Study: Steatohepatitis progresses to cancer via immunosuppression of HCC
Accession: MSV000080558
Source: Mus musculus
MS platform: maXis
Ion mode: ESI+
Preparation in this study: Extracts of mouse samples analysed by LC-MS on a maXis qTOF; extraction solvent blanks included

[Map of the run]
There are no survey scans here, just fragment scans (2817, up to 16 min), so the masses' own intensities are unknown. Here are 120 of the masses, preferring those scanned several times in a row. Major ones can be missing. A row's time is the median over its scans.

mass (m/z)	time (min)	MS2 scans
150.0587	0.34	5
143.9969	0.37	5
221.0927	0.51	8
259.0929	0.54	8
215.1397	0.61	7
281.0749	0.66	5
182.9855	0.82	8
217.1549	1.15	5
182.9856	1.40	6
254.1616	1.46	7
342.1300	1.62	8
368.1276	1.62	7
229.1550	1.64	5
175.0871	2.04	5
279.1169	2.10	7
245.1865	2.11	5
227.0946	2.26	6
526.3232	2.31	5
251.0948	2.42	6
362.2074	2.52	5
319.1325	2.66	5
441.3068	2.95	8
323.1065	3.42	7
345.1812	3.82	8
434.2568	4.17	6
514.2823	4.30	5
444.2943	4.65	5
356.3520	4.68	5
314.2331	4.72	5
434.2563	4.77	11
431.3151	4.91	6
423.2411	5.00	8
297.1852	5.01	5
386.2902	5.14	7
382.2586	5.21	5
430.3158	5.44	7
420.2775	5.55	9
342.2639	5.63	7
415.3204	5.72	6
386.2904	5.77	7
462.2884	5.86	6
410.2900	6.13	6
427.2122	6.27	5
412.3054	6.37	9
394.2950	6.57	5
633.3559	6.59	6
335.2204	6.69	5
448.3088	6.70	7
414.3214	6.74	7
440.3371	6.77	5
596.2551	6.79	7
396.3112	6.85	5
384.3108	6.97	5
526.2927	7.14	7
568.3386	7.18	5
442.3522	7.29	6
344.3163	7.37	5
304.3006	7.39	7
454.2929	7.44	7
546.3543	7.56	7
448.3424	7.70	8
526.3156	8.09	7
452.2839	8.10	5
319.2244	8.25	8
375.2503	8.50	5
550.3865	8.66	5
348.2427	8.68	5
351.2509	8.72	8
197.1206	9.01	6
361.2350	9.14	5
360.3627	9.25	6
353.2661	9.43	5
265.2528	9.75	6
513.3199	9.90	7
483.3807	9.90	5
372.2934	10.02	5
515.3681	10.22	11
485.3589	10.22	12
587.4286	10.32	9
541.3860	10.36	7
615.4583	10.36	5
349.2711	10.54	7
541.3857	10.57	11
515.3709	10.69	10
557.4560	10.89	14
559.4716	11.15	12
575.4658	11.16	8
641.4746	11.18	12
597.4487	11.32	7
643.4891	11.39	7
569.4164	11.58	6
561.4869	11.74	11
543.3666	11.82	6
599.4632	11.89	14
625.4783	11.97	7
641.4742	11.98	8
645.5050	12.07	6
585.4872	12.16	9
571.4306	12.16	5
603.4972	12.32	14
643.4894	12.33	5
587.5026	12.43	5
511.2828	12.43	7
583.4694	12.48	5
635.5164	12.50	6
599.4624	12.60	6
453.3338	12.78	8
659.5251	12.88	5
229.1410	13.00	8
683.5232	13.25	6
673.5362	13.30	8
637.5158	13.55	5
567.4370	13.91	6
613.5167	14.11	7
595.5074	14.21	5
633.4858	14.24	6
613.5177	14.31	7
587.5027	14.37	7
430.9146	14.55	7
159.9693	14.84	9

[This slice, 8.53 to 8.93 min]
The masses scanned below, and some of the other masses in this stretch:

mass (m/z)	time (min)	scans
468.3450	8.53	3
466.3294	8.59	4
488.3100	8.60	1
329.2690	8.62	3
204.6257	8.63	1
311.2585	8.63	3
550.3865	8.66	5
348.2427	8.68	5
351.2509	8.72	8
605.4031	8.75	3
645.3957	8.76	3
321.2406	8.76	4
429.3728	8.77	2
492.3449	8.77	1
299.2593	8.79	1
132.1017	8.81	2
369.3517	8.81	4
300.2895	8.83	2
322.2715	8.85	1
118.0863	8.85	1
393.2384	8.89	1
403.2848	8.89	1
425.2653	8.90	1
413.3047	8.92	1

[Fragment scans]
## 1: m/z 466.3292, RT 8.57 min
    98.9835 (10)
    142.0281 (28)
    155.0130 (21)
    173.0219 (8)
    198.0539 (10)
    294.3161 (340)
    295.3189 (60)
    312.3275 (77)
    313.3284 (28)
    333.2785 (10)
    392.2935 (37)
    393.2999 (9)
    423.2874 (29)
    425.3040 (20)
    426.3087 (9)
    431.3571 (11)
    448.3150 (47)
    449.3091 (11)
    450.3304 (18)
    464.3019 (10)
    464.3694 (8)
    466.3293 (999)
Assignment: Ion C23H49NO6P+, likely [M+H]+ of C23H48NO6P; structure open. Class: Glycerophospholipids.
Annotated peaks:
- 294.3161 C20H40N+
- 312.3275 C20H42NO+
- 392.2935 C20H43NO4P+ (C3H6O2 lost)
- 423.2874 C21H44O6P+ (C2H5N lost)
- 425.3040 C21H46O6P+ (C2H3N lost)
- 466.3293 C23H49NO6P+ precursor
Possible structures for C23H48NO6P [M+H]+ (probability):
- CCCCCCCCC=CCCCCCCCCNCCOP(=O)(O)OCC(O)CO (in silico) 9%
- not listed 91%

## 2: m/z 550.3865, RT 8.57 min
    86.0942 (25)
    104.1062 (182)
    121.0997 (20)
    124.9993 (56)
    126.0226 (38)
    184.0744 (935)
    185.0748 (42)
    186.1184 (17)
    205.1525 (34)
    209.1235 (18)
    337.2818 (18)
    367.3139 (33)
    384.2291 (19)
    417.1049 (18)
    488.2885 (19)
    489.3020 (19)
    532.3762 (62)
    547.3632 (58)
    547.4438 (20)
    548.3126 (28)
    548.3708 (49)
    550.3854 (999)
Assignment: LPC 20:1, C28H56NO7P, [M+H]+; lysophosphatidylcholine by its class-specific fragments. The chain is known only by its carbons and double bonds.
Annotated peaks:
- 104.1062 C5H14NO+
- 124.9993 C2H6O4P+
- 184.0744 C5H15NO4P+
- 532.3762 C28H55NO6P+ (H2O lost)
- 550.3854 C28H57NO7P+ precursor

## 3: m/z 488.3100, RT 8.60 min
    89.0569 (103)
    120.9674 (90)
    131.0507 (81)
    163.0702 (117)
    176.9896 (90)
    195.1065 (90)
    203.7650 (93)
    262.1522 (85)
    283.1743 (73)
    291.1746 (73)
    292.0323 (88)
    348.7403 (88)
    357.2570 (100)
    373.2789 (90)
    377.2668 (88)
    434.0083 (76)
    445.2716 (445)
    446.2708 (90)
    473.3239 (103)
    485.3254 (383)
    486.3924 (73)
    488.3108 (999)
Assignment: Comes out with scan 1, and together they fit one molecule, C23H48NO6P, as [M+H]+ there and [M+Na]+ here. That would make the ion C23H48NNaO6P+.

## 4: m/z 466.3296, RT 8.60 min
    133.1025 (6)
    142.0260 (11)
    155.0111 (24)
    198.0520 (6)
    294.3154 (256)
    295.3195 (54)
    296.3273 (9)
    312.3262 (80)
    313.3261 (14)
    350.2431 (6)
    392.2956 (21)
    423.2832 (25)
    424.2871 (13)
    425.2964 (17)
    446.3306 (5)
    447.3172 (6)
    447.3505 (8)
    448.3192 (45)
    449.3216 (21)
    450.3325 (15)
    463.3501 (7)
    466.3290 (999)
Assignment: Ion C23H49NO6P+, likely [M+H]+ of C23H48NO6P; structure open. Class: Glycerophospholipids.
Annotated peaks:
- 142.0260 C2H9NO4P+
- 155.0111 C3H8O5P+
- 294.3154 C20H40N+
- 312.3262 C20H42NO+
- 448.3192 C23H47NO5P+ (H2O lost)
- 466.3290 C23H49NO6P+ precursor
Possible structures for C23H48NO6P [M+H]+ (probability):
- CCCCCCCCC=CCCCCCCCCNCCOP(=O)(O)OCC(O)CO (in silico) 9%
- not listed 91%

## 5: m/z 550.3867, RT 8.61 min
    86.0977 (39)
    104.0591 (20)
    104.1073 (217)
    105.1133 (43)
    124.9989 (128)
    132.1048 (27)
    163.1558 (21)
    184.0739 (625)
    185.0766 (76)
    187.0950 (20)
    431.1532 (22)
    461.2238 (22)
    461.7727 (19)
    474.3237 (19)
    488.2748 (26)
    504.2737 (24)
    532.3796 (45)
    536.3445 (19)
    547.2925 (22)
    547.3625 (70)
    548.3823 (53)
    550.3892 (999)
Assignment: Level 3: LPC 20:1 | C28H56NO7P | [M+H]+.
Annotated peaks:
- 104.1073 C5H14NO+
- 124.9989 C2H6O4P+
- 184.0739 C5H15NO4P+
- 550.3892 C28H57NO7P+ precursor

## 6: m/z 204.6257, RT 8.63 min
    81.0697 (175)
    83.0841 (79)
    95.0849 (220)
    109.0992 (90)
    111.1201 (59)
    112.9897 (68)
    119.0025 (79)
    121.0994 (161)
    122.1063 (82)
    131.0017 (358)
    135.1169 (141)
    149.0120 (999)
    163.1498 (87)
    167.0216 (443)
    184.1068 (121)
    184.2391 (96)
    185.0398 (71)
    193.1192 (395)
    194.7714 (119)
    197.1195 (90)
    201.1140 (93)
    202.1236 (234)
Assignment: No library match. Formula: undetermined.

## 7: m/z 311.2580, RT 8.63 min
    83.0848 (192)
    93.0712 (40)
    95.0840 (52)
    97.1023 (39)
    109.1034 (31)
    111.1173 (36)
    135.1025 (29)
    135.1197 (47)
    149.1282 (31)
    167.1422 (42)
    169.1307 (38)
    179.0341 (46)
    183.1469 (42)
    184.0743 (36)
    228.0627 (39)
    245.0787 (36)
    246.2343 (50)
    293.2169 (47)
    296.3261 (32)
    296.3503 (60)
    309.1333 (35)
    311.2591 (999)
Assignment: Composition C19H35O3+; not identified further.

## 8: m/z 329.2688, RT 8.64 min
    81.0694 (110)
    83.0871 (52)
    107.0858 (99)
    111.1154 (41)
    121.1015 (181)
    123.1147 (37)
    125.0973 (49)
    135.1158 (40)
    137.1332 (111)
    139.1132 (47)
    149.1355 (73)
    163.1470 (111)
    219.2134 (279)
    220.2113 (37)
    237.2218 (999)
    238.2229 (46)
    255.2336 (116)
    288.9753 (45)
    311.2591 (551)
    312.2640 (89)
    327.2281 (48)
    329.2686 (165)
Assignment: Probably MG 16:1, C19H36O4, as [M+H]+.
Annotated peaks:
- 81.0694 C6H9+
- 107.0858 C8H11+
- 121.1015 C9H13+
- 135.1158 C10H15+
- 137.1332 C10H17+
- 237.2218 C16H29O+ (C3H8O3 lost)
- 311.2591 C19H35O3+ (H2O lost)
- 329.2686 C19H37O4+ precursor

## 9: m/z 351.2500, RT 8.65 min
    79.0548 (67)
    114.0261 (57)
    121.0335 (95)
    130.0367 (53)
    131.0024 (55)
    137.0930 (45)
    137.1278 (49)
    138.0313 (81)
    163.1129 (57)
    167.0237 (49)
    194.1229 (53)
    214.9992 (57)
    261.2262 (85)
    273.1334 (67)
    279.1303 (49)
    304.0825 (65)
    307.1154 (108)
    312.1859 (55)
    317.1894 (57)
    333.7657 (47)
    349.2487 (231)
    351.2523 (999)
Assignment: Best ion formula, uncertain: C19H36NaO4+. This ion alone may not settle the call.

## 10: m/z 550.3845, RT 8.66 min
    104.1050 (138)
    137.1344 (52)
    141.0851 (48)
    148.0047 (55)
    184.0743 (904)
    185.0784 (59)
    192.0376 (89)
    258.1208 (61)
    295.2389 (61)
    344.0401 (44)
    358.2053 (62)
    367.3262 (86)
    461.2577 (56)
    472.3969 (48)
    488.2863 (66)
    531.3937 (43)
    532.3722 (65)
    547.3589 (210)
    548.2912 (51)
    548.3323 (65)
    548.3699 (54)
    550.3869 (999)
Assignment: A weak lead: LPC 20:1, C28H56NO7P, [M+H]+.
Annotated peaks:
- 184.0743 C5H15NO4P+
- 295.2389 C15H36O3P+
- 550.3869 C28H57NO7P+ precursor

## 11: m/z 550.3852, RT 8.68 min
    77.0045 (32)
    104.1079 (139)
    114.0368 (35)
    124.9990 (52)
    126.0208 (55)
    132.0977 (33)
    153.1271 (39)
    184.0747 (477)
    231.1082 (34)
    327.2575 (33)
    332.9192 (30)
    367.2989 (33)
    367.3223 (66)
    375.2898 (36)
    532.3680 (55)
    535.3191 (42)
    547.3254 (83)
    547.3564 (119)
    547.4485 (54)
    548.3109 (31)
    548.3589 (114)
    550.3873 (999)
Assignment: [M+H]+ of LPC 20:1, C28H56NO7P (rule-based lipid annotation).
Annotated peaks:
- 104.1079 C5H14NO+
- 124.9990 C2H6O4P+
- 153.1271 C10H17O+
- 184.0747 C12H10NO+
- 367.3223 C23H43O3+
- 550.3873 C28H57NO7P+ precursor

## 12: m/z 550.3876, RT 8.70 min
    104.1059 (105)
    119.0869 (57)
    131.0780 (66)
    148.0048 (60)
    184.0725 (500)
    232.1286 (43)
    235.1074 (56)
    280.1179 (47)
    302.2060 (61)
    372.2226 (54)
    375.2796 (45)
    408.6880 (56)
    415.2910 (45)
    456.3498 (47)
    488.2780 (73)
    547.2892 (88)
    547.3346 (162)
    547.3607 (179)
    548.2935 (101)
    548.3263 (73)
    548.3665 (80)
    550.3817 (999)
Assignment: Fragments are those of a lysophosphatidylcholine. Mass fits LPC 20:1, C28H56NO7P, as [M+H]+.
Annotated peaks:
- 184.0725 C5H15NO4P+
- 550.3817 C28H57NO7P+ precursor

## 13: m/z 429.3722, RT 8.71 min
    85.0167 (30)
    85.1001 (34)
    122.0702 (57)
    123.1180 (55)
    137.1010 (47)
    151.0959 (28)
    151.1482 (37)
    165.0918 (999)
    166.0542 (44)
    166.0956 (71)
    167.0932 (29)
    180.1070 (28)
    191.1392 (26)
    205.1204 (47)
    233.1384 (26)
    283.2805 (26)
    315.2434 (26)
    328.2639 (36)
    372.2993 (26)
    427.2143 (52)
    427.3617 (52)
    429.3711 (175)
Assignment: Best ion formula, uncertain: C29H49O2+.
Annotated peaks:
- 165.0918 C10H13O2+
- 429.3711 C29H49O2+ precursor

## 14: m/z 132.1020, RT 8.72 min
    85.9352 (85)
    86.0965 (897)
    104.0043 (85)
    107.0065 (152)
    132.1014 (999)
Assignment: Ion C6H14NO2+, likely [M+H]+ of C6H13NO2; structure open. Class: Carboxylic acids and derivatives.
Annotated peaks:
- 86.0965 C5H12N+ (CH2O2 lost)
- 132.1014 C6H14NO2+ precursor

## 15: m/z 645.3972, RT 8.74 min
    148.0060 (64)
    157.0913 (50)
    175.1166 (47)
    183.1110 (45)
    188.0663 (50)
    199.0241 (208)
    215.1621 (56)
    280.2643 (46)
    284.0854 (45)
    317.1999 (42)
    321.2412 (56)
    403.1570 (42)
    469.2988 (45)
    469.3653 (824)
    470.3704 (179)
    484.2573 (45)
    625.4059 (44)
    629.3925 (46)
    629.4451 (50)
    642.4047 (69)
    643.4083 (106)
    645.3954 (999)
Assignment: Composition C35H58NaO9+; not identified further.
Annotated peaks:
- 199.0241 C8H7O6+
- 469.3653 C29H50NaO3+
- 645.3954 C35H58NaO9+ precursor

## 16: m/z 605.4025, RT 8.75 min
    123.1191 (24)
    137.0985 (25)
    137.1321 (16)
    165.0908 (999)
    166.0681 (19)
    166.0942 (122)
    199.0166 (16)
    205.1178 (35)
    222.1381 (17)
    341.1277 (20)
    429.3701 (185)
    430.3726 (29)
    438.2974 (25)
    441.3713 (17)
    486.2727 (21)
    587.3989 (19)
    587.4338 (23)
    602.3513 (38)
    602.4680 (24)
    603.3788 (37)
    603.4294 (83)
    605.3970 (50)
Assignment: Best ion formula, uncertain: C35H57O8+. A better scan would help confirm this.
Annotated peaks:
- 165.0908 C10H13O2+
- 429.3701 C29H49O2+

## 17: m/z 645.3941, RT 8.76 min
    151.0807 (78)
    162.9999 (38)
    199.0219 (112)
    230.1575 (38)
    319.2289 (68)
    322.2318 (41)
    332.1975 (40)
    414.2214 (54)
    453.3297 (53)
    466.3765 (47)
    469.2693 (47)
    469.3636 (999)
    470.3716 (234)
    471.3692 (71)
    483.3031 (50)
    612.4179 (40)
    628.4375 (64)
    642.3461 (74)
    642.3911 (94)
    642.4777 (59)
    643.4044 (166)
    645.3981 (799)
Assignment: Best ion formula, uncertain: C35H58NaO9+. A better scan would help confirm this.
Annotated peaks:
- 199.0219 C6H8NaO6+
- 469.3636 C29H50NaO3+
- 470.3716 C29H51NaO3+•
- 645.3981 C35H58NaO9+ precursor

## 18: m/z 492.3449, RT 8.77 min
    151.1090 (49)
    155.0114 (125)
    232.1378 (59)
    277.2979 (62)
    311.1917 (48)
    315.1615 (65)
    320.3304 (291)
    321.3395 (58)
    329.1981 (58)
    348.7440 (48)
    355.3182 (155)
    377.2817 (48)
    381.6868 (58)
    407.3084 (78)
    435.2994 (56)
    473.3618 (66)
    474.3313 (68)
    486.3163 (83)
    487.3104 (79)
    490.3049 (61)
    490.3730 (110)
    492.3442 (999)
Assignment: Best ion formula, uncertain: C25H51NO6P+.

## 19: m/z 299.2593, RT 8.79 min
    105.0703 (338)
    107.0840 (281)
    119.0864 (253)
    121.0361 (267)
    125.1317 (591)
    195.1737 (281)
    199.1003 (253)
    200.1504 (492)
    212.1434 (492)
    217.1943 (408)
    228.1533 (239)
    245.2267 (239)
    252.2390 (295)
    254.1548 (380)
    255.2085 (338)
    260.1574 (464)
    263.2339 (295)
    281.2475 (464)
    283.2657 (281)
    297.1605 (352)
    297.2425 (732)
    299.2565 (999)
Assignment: Composition C18H35O3+; not identified further. A better scan would help confirm this.

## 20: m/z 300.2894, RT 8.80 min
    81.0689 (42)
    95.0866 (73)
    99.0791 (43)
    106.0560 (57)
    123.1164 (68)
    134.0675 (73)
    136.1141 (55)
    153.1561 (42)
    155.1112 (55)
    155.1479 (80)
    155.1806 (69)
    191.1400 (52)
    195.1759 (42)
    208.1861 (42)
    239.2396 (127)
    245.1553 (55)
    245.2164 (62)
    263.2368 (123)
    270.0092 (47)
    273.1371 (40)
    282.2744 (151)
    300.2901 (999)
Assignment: Best ion formula, uncertain: C18H38NO2+.

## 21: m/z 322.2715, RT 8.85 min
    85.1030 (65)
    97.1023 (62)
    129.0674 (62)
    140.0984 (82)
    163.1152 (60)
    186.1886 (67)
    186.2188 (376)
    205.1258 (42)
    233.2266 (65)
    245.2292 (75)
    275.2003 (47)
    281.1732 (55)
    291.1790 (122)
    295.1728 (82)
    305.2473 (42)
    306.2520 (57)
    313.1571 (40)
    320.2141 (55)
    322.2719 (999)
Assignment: Composition C18H37NNaO2+; not identified further. This ion alone may not settle the call.

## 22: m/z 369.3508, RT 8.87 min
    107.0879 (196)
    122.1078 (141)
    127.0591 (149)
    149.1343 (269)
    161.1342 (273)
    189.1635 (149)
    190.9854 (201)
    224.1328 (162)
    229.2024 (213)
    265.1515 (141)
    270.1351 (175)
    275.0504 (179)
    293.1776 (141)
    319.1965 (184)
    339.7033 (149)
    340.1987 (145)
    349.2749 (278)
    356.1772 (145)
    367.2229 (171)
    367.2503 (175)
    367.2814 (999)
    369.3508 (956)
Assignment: Composition C27H45+; not identified further. A better scan would help confirm this. Some main peaks are unassigned, so the spectrum may be mixed.

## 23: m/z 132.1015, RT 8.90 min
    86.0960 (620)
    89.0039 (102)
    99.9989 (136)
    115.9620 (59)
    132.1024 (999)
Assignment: Ion C6H14NO2+, likely [M+H]+ of C6H13NO2; structure open. Class: Carboxylic acids and derivatives.
Annotated peaks:
- 86.0960 C5H12N+ (CH2O2 lost)
- 132.1024 C6H14NO2+ precursor

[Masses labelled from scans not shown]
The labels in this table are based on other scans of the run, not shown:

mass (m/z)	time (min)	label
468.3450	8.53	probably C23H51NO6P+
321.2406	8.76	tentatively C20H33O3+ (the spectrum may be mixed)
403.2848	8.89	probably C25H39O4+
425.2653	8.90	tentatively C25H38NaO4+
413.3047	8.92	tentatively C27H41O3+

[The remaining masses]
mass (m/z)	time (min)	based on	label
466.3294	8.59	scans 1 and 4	probably C23H48NO6P [M+H]+
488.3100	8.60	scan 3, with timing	probably [M+Na]+ of the molecule that gives 466.3294 (C23H48NO6P)
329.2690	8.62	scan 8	likely MG 16:1, C19H36O4 [M+H]+
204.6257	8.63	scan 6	not assigned
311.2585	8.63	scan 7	probably C19H35O3+
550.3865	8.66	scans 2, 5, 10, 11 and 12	LPC 20:1, C28H56NO7P [M+H]+
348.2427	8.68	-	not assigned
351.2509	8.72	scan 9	tentatively C19H36NaO4+
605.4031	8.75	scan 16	tentatively C35H57O8+
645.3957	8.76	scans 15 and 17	C35H58NaO9+
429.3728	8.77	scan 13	tentatively C29H49O2+
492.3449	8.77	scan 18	tentatively C25H51NO6P+
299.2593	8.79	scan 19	probably C18H35O3+
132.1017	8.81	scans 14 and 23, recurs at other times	probably C6H13NO2 [M+H]+ (perhaps background, or a peak's tail)
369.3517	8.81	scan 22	probably C27H45+ (the spectrum may be mixed)
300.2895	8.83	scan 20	tentatively C18H38NO2+
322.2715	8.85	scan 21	probably C18H37NNaO2+
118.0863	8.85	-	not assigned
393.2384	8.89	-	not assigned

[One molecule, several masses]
- At 8.59 min, 2 masses probably come from one molecule, C23H48NO6P: 466.3294 [M+H]+ and 488.3100 [M+Na]+.